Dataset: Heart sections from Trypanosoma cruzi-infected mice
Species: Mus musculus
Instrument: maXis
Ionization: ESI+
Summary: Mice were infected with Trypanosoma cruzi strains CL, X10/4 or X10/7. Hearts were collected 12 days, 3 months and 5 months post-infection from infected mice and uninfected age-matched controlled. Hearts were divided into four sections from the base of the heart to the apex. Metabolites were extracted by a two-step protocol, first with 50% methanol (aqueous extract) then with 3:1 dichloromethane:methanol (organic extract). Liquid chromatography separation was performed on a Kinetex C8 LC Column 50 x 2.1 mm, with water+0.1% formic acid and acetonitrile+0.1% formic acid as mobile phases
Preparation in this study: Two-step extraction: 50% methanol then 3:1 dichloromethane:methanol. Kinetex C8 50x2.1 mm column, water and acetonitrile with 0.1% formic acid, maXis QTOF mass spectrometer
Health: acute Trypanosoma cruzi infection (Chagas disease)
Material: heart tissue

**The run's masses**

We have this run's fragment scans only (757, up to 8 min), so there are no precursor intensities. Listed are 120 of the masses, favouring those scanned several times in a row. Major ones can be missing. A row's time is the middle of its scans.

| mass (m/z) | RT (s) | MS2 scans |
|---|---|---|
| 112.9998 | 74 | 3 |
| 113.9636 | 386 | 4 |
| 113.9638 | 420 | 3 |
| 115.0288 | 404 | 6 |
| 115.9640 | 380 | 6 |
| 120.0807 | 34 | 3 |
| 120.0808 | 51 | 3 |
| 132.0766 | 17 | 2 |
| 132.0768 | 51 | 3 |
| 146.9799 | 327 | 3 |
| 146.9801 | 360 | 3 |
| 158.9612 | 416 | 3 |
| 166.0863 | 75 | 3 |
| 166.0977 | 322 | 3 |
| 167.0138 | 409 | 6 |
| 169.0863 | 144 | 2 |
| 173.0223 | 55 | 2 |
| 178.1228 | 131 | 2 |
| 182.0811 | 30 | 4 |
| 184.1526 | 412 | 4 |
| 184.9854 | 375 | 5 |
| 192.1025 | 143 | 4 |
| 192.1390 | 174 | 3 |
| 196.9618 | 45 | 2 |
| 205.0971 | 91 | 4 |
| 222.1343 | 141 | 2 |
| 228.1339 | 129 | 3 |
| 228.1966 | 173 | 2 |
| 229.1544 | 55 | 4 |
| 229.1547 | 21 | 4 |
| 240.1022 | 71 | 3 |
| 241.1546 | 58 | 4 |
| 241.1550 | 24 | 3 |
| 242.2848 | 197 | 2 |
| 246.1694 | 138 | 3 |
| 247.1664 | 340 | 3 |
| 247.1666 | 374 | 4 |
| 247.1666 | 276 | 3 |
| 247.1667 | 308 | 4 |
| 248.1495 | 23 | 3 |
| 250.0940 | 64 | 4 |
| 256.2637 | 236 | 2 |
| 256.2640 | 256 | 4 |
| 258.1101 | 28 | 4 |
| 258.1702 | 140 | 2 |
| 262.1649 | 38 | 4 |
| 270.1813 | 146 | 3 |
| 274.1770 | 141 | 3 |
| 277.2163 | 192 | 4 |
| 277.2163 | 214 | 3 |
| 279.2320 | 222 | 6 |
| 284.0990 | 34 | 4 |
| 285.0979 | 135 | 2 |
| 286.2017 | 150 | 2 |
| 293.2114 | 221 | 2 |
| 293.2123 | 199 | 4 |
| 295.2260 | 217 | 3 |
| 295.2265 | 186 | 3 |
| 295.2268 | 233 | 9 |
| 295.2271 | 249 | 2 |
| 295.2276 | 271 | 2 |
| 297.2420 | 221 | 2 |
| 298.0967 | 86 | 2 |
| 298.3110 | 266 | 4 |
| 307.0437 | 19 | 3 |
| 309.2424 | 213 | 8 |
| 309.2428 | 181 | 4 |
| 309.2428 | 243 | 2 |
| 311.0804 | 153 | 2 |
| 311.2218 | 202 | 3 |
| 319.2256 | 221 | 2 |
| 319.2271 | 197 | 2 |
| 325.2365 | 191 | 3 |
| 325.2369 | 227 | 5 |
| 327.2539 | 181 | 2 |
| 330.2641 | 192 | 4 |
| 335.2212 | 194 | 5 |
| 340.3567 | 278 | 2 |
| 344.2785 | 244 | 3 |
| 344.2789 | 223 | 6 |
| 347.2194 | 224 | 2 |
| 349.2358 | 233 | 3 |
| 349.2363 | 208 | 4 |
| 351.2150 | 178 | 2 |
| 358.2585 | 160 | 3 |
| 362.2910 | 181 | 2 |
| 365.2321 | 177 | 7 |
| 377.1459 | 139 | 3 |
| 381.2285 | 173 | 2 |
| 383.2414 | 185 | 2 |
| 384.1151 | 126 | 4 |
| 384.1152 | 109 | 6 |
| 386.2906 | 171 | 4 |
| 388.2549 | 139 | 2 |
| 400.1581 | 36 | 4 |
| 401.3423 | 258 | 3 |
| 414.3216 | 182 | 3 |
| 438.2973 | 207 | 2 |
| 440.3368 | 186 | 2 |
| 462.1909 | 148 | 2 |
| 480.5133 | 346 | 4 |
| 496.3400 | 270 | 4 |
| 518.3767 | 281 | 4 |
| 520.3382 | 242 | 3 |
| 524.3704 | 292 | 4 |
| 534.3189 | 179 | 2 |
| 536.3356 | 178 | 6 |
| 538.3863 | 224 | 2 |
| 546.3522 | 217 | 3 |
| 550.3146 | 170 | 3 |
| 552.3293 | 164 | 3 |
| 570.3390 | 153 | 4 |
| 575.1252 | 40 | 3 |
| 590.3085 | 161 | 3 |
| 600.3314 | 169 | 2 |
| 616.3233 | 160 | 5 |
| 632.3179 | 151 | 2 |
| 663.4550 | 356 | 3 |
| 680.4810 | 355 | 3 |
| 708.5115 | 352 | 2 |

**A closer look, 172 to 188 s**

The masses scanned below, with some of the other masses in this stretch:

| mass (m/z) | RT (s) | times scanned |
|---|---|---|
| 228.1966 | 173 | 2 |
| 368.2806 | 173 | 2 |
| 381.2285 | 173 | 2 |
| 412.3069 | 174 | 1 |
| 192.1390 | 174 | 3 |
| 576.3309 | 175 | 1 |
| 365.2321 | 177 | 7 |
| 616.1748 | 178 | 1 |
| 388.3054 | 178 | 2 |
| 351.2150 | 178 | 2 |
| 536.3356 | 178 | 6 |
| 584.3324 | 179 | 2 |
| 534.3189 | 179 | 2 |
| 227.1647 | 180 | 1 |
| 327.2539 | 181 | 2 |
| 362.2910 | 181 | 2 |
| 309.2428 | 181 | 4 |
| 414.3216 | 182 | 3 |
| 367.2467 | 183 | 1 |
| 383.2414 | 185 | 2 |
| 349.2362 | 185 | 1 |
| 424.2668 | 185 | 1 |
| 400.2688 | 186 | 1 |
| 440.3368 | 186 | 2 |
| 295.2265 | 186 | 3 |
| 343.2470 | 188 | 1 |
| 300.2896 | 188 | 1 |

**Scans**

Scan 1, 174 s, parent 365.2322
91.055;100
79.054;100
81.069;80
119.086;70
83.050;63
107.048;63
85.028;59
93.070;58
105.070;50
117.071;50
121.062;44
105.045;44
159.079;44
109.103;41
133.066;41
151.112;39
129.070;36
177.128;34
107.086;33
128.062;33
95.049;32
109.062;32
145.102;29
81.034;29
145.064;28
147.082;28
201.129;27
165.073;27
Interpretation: The ion is C21H33O5+. Estimated probability 0.99.
Assigned peaks: 79.054 C6H7+; 81.034 C5H5O+; 81.069 C6H9+; 83.050 C5H7O+; 85.028 C4H5O2+; 91.055 C7H7+; 93.070 C7H9+; 95.049 C6H7O+; 105.070 C8H9+; 107.086 C8H11+; 117.071 C9H9+; 119.086 C9H11+; 129.070 C10H9+; 145.064 C10H9O+; 145.102 C11H13+; 151.112 C10H15O+; 177.128 C12H17O+

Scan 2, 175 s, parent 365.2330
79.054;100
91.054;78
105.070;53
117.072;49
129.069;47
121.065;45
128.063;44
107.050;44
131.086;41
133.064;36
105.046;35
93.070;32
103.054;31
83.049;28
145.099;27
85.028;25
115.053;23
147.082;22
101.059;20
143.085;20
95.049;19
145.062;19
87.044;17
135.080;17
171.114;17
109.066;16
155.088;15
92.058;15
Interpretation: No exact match. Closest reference: 13,14-dihydro-15-keto Prostaglandin D1, CCCCCC(=O)CCC1C(=O)CC(O)C1CCCCCCC(=O)O ([M+H-H2O]+ 337.2373), shifted by +27.9949 (+CO). That gives C21H33O5+. The link is tentative.
Assigned peaks: 79.054 C6H7+; 83.049 C5H7O+; 87.044 C4H7O2+; 91.054 C7H7+; 93.070 C7H9+; 95.049 C6H7O+; 103.054 C8H7+; 105.070 C8H9+; 107.050 C7H7O+; 115.053 C9H7+; 121.065 C8H9O+; 129.069 C10H9+; 131.086 C10H11+; 133.064 C9H9O+; 135.080 C9H11O+; 143.085 C11H11+; 147.082 C10H11O+

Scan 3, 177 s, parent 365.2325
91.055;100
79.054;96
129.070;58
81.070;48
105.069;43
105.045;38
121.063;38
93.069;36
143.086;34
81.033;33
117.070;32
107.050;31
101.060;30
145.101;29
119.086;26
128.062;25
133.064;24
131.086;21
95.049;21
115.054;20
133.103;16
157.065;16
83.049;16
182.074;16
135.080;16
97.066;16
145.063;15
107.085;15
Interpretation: The ion is C21H33O5+. Estimated probability 0.96.
Assigned peaks: 79.054 C6H7+; 81.033 C5H5O+; 81.070 C6H9+; 83.049 C5H7O+; 91.055 C7H7+; 93.069 C7H9+; 95.049 C6H7O+; 97.066 C6H9O+; 101.060 C5H9O2+; 105.069 C8H9+; 107.050 C7H7O+; 107.085 C8H11+; 115.054 C9H7+; 117.070 C9H9+; 119.086 C9H11+; 129.070 C10H9+; 131.086 C10H11+; 133.064 C9H9O+; 135.080 C9H11O+; 143.086 C11H11+; 145.101 C11H13+; 157.065 C11H9O+

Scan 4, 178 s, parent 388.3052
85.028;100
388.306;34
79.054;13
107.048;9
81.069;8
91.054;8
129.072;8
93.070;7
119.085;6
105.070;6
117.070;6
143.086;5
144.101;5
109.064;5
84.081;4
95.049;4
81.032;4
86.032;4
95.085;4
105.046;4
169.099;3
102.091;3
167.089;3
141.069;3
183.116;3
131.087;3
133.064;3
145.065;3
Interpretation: CAR 14:0;O, C21H41NO5, [M+H]+; acylcarnitine by its class-specific fragments.
Assigned peaks: 79.054 C6H7+; 81.069 C6H9+; 84.081 C5H10N+; 85.028 C4H5O2+; 91.054 C7H7+; 93.070 C7H9+; 95.049 C6H7O+; 95.085 C7H11+; 105.070 C8H9+; 107.048 C7H7O+; 109.064 C7H9O+; 117.070 C9H9+; 119.085 C9H11+; 143.086 C11H11+; 144.101 C7H14NO2+; 388.306 precursor

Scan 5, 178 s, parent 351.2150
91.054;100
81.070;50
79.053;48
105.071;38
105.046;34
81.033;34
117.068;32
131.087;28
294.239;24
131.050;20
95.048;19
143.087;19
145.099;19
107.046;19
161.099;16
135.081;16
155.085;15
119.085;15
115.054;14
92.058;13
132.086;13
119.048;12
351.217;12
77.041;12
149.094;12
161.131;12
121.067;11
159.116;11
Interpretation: The ion is C20H31O5+. Estimated probability 0.99.
Assigned peaks: 79.053 C6H7+; 81.033 C5H5O+; 81.070 C6H9+; 91.054 C7H7+; 95.048 C6H7O+; 115.054 C9H7+; 119.048 C8H7O+; 119.085 C9H11+; 131.050 C9H7O+; 135.081 C9H11O+; 155.085 C12H11+; 159.116 C12H15+; 161.131 C12H17+; 351.217 precursor

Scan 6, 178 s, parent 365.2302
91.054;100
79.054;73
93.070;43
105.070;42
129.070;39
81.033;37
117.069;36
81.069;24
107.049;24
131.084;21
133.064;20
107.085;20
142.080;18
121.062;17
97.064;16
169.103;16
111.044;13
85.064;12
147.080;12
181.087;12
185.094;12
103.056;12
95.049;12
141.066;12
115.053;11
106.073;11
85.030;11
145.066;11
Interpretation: The ion is C21H33O5+. This scan alone may not settle the call. Estimated probability 0.95.
Assigned peaks: 79.054 C6H7+; 81.033 C5H5O+; 81.069 C6H9+; 85.030 C4H5O2+; 85.064 C5H9O+; 91.054 C7H7+; 93.070 C7H9+; 95.049 C6H7O+; 97.064 C6H9O+; 105.070 C8H9+; 107.049 C7H7O+; 107.085 C8H11+; 111.044 C6H7O2+; 115.053 C9H7+; 117.069 C9H9+; 129.070 C10H9+; 131.084 C10H11+; 133.064 C9H9O+; 145.066 C10H9O+; 147.080 C10H11O+

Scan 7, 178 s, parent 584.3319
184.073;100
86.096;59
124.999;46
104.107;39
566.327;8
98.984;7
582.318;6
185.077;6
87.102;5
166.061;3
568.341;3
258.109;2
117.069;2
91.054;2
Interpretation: A weak lead: LPC 22:6;O, C30H50NO8P, [M+H]+. Estimated probability 0.59.
Assigned peaks: 86.096 C5H12N+; 98.984 H4O4P+; 104.107 C5H14NO+; 124.999 C2H6O4P+; 184.073 C5H15NO4P+; 566.327 C30H49NO7P+ (loss of H2O)

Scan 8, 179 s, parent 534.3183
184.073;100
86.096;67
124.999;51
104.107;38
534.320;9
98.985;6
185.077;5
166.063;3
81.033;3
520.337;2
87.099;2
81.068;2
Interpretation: Likely the lipid PC 18:2 (C26H48NO8P, [M+H]+). Estimated probability 0.71.
Assigned peaks: 86.096 C5H12N+; 98.985 H4O4P+; 104.107 C5H14NO+; 124.999 C2H6O4P+; 184.073 C5H15NO4P+; 534.320 precursor

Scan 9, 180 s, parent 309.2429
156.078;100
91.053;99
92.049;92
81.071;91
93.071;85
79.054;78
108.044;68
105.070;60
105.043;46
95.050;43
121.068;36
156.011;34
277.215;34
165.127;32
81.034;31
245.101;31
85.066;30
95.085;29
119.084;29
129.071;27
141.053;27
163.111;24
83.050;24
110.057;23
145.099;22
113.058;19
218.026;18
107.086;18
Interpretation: The ion is C19H33O3+. Estimated probability 0.94.
Assigned peaks: 79.054 C6H7+; 81.034 C5H5O+; 81.071 C6H9+; 83.050 C5H7O+; 91.053 C7H7+; 93.071 C7H9+; 95.050 C6H7O+; 95.085 C7H11+; 105.070 C8H9+; 107.086 C8H11+; 119.084 C9H11+; 129.071 C10H9+; 163.111 C11H15O+; 165.127 C11H17O+; 277.215 C18H29O2+ (loss of CH4O)

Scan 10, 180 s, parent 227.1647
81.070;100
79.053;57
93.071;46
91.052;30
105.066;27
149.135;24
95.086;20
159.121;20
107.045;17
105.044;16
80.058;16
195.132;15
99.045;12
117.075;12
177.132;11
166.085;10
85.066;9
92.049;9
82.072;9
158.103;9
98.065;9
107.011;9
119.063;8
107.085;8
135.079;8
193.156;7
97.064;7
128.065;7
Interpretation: The ion is C13H23O3+. This scan alone may not settle the call. Estimated probability 0.97.
Assigned peaks: 79.053 C6H7+; 81.070 C6H9+; 85.066 C5H9O+; 93.071 C7H9+; 95.086 C7H11+; 97.064 C6H9O+; 99.045 C5H7O2+; 107.085 C8H11+

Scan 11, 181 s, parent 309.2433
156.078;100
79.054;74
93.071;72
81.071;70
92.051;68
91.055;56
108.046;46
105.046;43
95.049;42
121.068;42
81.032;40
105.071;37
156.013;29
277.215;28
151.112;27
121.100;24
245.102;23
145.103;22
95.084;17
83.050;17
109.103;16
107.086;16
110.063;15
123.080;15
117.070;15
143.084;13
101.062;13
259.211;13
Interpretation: The ion is C19H33O3+. Estimated probability 0.94.
Assigned peaks: 79.054 C6H7+; 81.032 C5H5O+; 81.071 C6H9+; 91.055 C7H7+; 93.071 C7H9+; 95.049 C6H7O+; 105.071 C8H9+; 107.086 C8H11+; 117.070 C9H9+; 121.100 C9H13+; 123.080 C8H11O+; 151.112 C10H15O+; 277.215 C18H29O2+ (loss of CH4O)

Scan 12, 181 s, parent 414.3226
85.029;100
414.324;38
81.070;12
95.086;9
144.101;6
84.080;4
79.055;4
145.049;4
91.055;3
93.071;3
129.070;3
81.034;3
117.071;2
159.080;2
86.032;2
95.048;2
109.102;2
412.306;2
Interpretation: Fragments are those of a acylcarnitine. Mass fits CAR 16:1;O, C23H43NO5, as [M+H]+.
Assigned peaks: 79.055 C6H7+; 81.070 C6H9+; 84.080 C5H10N+; 85.029 C4H5O2+; 95.086 C7H11+; 144.101 C7H14NO2+; 414.324 precursor

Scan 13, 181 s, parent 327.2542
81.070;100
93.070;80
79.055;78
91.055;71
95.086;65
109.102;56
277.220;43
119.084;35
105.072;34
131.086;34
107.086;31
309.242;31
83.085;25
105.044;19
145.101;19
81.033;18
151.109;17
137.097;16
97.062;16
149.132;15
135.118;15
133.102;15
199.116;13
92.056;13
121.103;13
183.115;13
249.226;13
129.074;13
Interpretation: The ion is C19H35O4+. Estimated probability 1.00.
Assigned peaks: 79.055 C6H7+; 81.033 C5H5O+; 81.070 C6H9+; 83.085 C6H11+; 91.055 C7H7+; 93.070 C7H9+; 95.086 C7H11+; 107.086 C8H11+; 109.102 C8H13+; 119.084 C9H11+; 131.086 C10H11+; 133.102 C10H13+; 135.118 C10H15+; 137.097 C9H13O+; 145.101 C11H13+; 149.132 C11H17+; 309.242 C19H33O3+ (loss of H2O)

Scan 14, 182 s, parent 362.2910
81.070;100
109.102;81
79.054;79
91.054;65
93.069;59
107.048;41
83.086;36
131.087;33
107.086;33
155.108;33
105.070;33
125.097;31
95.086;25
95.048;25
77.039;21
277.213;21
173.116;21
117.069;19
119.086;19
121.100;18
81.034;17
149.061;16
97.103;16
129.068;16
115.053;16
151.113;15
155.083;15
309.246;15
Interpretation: Likely the lipid FA 18:1;O3 methyl ester (C19H36O5, [M+NH4]+). Estimated probability 0.77.
Assigned peaks: 77.039 C6H5+; 79.054 C6H7+; 81.034 C5H5O+; 81.070 C6H9+; 83.086 C6H11+; 91.054 C7H7+; 93.069 C7H9+; 95.086 C7H11+; 105.070 C8H9+; 107.048 C7H7O+; 107.086 C8H11+; 109.102 C8H13+; 115.053 C9H7+; 117.069 C9H9+; 119.086 C9H11+; 121.100 C9H13+; 125.097 C8H13O+

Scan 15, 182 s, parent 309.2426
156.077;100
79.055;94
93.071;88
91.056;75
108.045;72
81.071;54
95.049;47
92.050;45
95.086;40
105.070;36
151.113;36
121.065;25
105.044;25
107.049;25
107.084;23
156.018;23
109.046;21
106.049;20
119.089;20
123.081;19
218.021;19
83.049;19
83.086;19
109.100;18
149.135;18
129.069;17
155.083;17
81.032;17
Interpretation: Elutes with scan 14, and together they fit one molecule, C19H36O5, as [M+NH4]+ there and [M+H-2H2O]+ here. The ion is then C19H33O3+.
Assigned peaks: 79.055 C6H7+; 81.071 C6H9+; 83.049 C5H7O+; 83.086 C6H11+; 91.056 C7H7+; 93.071 C7H9+; 95.049 C6H7O+; 95.086 C7H11+; 105.070 C8H9+; 107.049 C7H7O+; 109.100 C8H13+; 121.065 C8H9O+; 123.081 C8H11O+; 129.069 C10H9+; 151.113 C10H15O+

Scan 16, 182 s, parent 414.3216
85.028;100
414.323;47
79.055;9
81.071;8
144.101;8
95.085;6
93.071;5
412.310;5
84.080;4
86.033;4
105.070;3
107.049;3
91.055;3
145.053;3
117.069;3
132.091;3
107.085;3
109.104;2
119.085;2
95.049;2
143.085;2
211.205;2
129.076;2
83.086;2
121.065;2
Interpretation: [M+H]+ of CAR 16:1;O, C23H43NO5 (rule-based lipid annotation).
Assigned peaks: 79.055 C6H7+; 81.071 C6H9+; 84.080 C5H10N+; 85.028 C4H5O2+; 93.071 C7H9+; 95.085 C7H11+; 144.101 C7H14NO2+; 414.323 precursor

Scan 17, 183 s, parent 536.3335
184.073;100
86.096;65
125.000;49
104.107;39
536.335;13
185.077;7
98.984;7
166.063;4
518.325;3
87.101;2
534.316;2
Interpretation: Likely formula C26H50NO8P ([M+H]+, ion C26H51NO8P+). Estimated probability 0.99. Class: Glycerophospholipids.
Assigned peaks: 86.096 C5H12N+; 98.984 H4O4P+; 104.107 C5H14NO+; 125.000 C2H6O4P+; 166.063 C5H13NO3P+; 184.073 C5H15NO4P+; 536.335 precursor

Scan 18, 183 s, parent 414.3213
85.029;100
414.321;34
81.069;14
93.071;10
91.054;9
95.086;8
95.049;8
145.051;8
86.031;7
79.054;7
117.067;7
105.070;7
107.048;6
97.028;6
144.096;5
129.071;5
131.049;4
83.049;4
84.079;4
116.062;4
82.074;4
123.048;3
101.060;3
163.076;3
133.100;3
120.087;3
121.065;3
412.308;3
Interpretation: Best ion formula, uncertain: C23H44NO5+. Estimated probability 0.53. Class: Fatty Acyls.
Assigned peaks: 79.054 C6H7+; 81.069 C6H9+; 85.029 C4H5O2+; 91.054 C7H7+; 93.071 C7H9+; 95.049 C6H7O+; 95.086 C7H11+; 97.028 C5H5O2+; 105.070 C8H9+; 107.048 C7H7O+; 129.071 C10H9+; 131.049 C9H7O+; 145.051 C6H9O4+; 414.321 precursor

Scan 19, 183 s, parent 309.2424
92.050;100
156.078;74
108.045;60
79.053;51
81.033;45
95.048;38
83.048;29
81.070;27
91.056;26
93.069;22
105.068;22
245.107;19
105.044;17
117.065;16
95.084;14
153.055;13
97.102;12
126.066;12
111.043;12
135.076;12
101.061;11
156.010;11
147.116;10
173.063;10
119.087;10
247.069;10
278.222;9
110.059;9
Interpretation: Comes out with scan 14, and together they fit one molecule, C19H36O5, as [M+NH4]+ there and [M+H-2H2O]+ here. So this ion is probably C19H33O3+.
Assigned peaks: 79.053 C6H7+; 81.033 C5H5O+; 81.070 C6H9+; 83.048 C5H7O+; 93.069 C7H9+; 95.048 C6H7O+; 97.102 C7H13+; 147.116 C11H15+; 153.055 C8H9O3+

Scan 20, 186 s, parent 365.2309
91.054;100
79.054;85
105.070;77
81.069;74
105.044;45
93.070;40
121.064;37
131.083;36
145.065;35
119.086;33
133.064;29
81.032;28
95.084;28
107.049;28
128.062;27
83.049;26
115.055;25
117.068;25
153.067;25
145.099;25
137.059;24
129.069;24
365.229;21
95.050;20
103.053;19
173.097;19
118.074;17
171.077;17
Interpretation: Level 3: related to the [M+H-H2O]+ ion of 15-keto Prostaglandin E1, CCCCCC(=O)C=CC1C(O)CC(=O)C1CCCCCCC(=O)O, with +CH2O (+30.0106 Da). Ion formula C21H33O5+. Treat the relationship as a lead only.
Assigned peaks: 79.054 C6H7+; 81.069 C6H9+; 83.049 C5H7O+; 91.054 C7H7+; 93.070 C7H9+; 95.050 C6H7O+; 95.084 C7H11+; 103.053 C8H7+; 105.070 C8H9+; 107.049 C7H7O+; 115.055 C9H7+; 119.086 C9H11+; 121.064 C8H9O+; 129.069 C10H9+; 133.064 C9H9O+; 137.059 C8H9O2+; 145.065 C10H9O+; 173.097 C12H13O+; 365.229 precursor

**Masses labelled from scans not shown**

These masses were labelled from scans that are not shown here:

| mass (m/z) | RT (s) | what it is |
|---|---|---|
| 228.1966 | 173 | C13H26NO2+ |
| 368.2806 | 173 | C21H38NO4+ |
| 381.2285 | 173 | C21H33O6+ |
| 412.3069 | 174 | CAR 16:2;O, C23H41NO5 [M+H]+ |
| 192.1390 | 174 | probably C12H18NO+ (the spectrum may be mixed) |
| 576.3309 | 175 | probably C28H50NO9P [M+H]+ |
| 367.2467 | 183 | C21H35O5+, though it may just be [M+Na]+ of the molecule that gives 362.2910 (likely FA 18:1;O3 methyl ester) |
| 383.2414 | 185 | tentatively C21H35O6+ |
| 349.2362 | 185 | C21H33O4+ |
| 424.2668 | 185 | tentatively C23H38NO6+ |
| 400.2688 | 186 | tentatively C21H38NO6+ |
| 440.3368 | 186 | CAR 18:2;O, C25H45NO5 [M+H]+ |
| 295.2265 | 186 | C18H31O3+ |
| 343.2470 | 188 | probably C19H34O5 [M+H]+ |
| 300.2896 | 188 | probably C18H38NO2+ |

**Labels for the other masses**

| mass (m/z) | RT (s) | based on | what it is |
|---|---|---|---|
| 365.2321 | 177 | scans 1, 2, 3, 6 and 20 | C21H33O5+ |
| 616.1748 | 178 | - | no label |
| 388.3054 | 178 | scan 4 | CAR 14:0;O, C21H41NO5 [M+H]+ |
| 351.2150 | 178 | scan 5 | C20H31O5+ |
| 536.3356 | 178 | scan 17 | probably C26H50NO8P [M+H]+ |
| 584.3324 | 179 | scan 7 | tentatively LPC 22:6;O, C30H50NO8P [M+H]+ |
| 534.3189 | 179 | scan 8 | likely PC 18:2, C26H48NO8P [M+H]+ |
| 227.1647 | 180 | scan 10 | probably C13H23O3+ |
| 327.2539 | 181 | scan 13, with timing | probably [M+H-H2O]+ of the molecule that gives 362.2910 (likely FA 18:1;O3 methyl ester) |
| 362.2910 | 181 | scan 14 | likely FA 18:1;O3 methyl ester, C19H36O5 [M+NH4]+ |
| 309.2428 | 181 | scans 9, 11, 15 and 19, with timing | probably [M+H-2H2O]+ of the molecule that gives 362.2910 (likely FA 18:1;O3 methyl ester) |
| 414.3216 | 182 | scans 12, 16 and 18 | CAR 16:1;O, C23H43NO5 [M+H]+ |

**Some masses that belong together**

- At 181 s, 3 masses probably come from one molecule, likely FA 18:1;O3 methyl ester (C19H36O5): 362.2910 [M+NH4]+, 327.2539 [M+H-H2O]+ and 309.2428 [M+H-2H2O]+.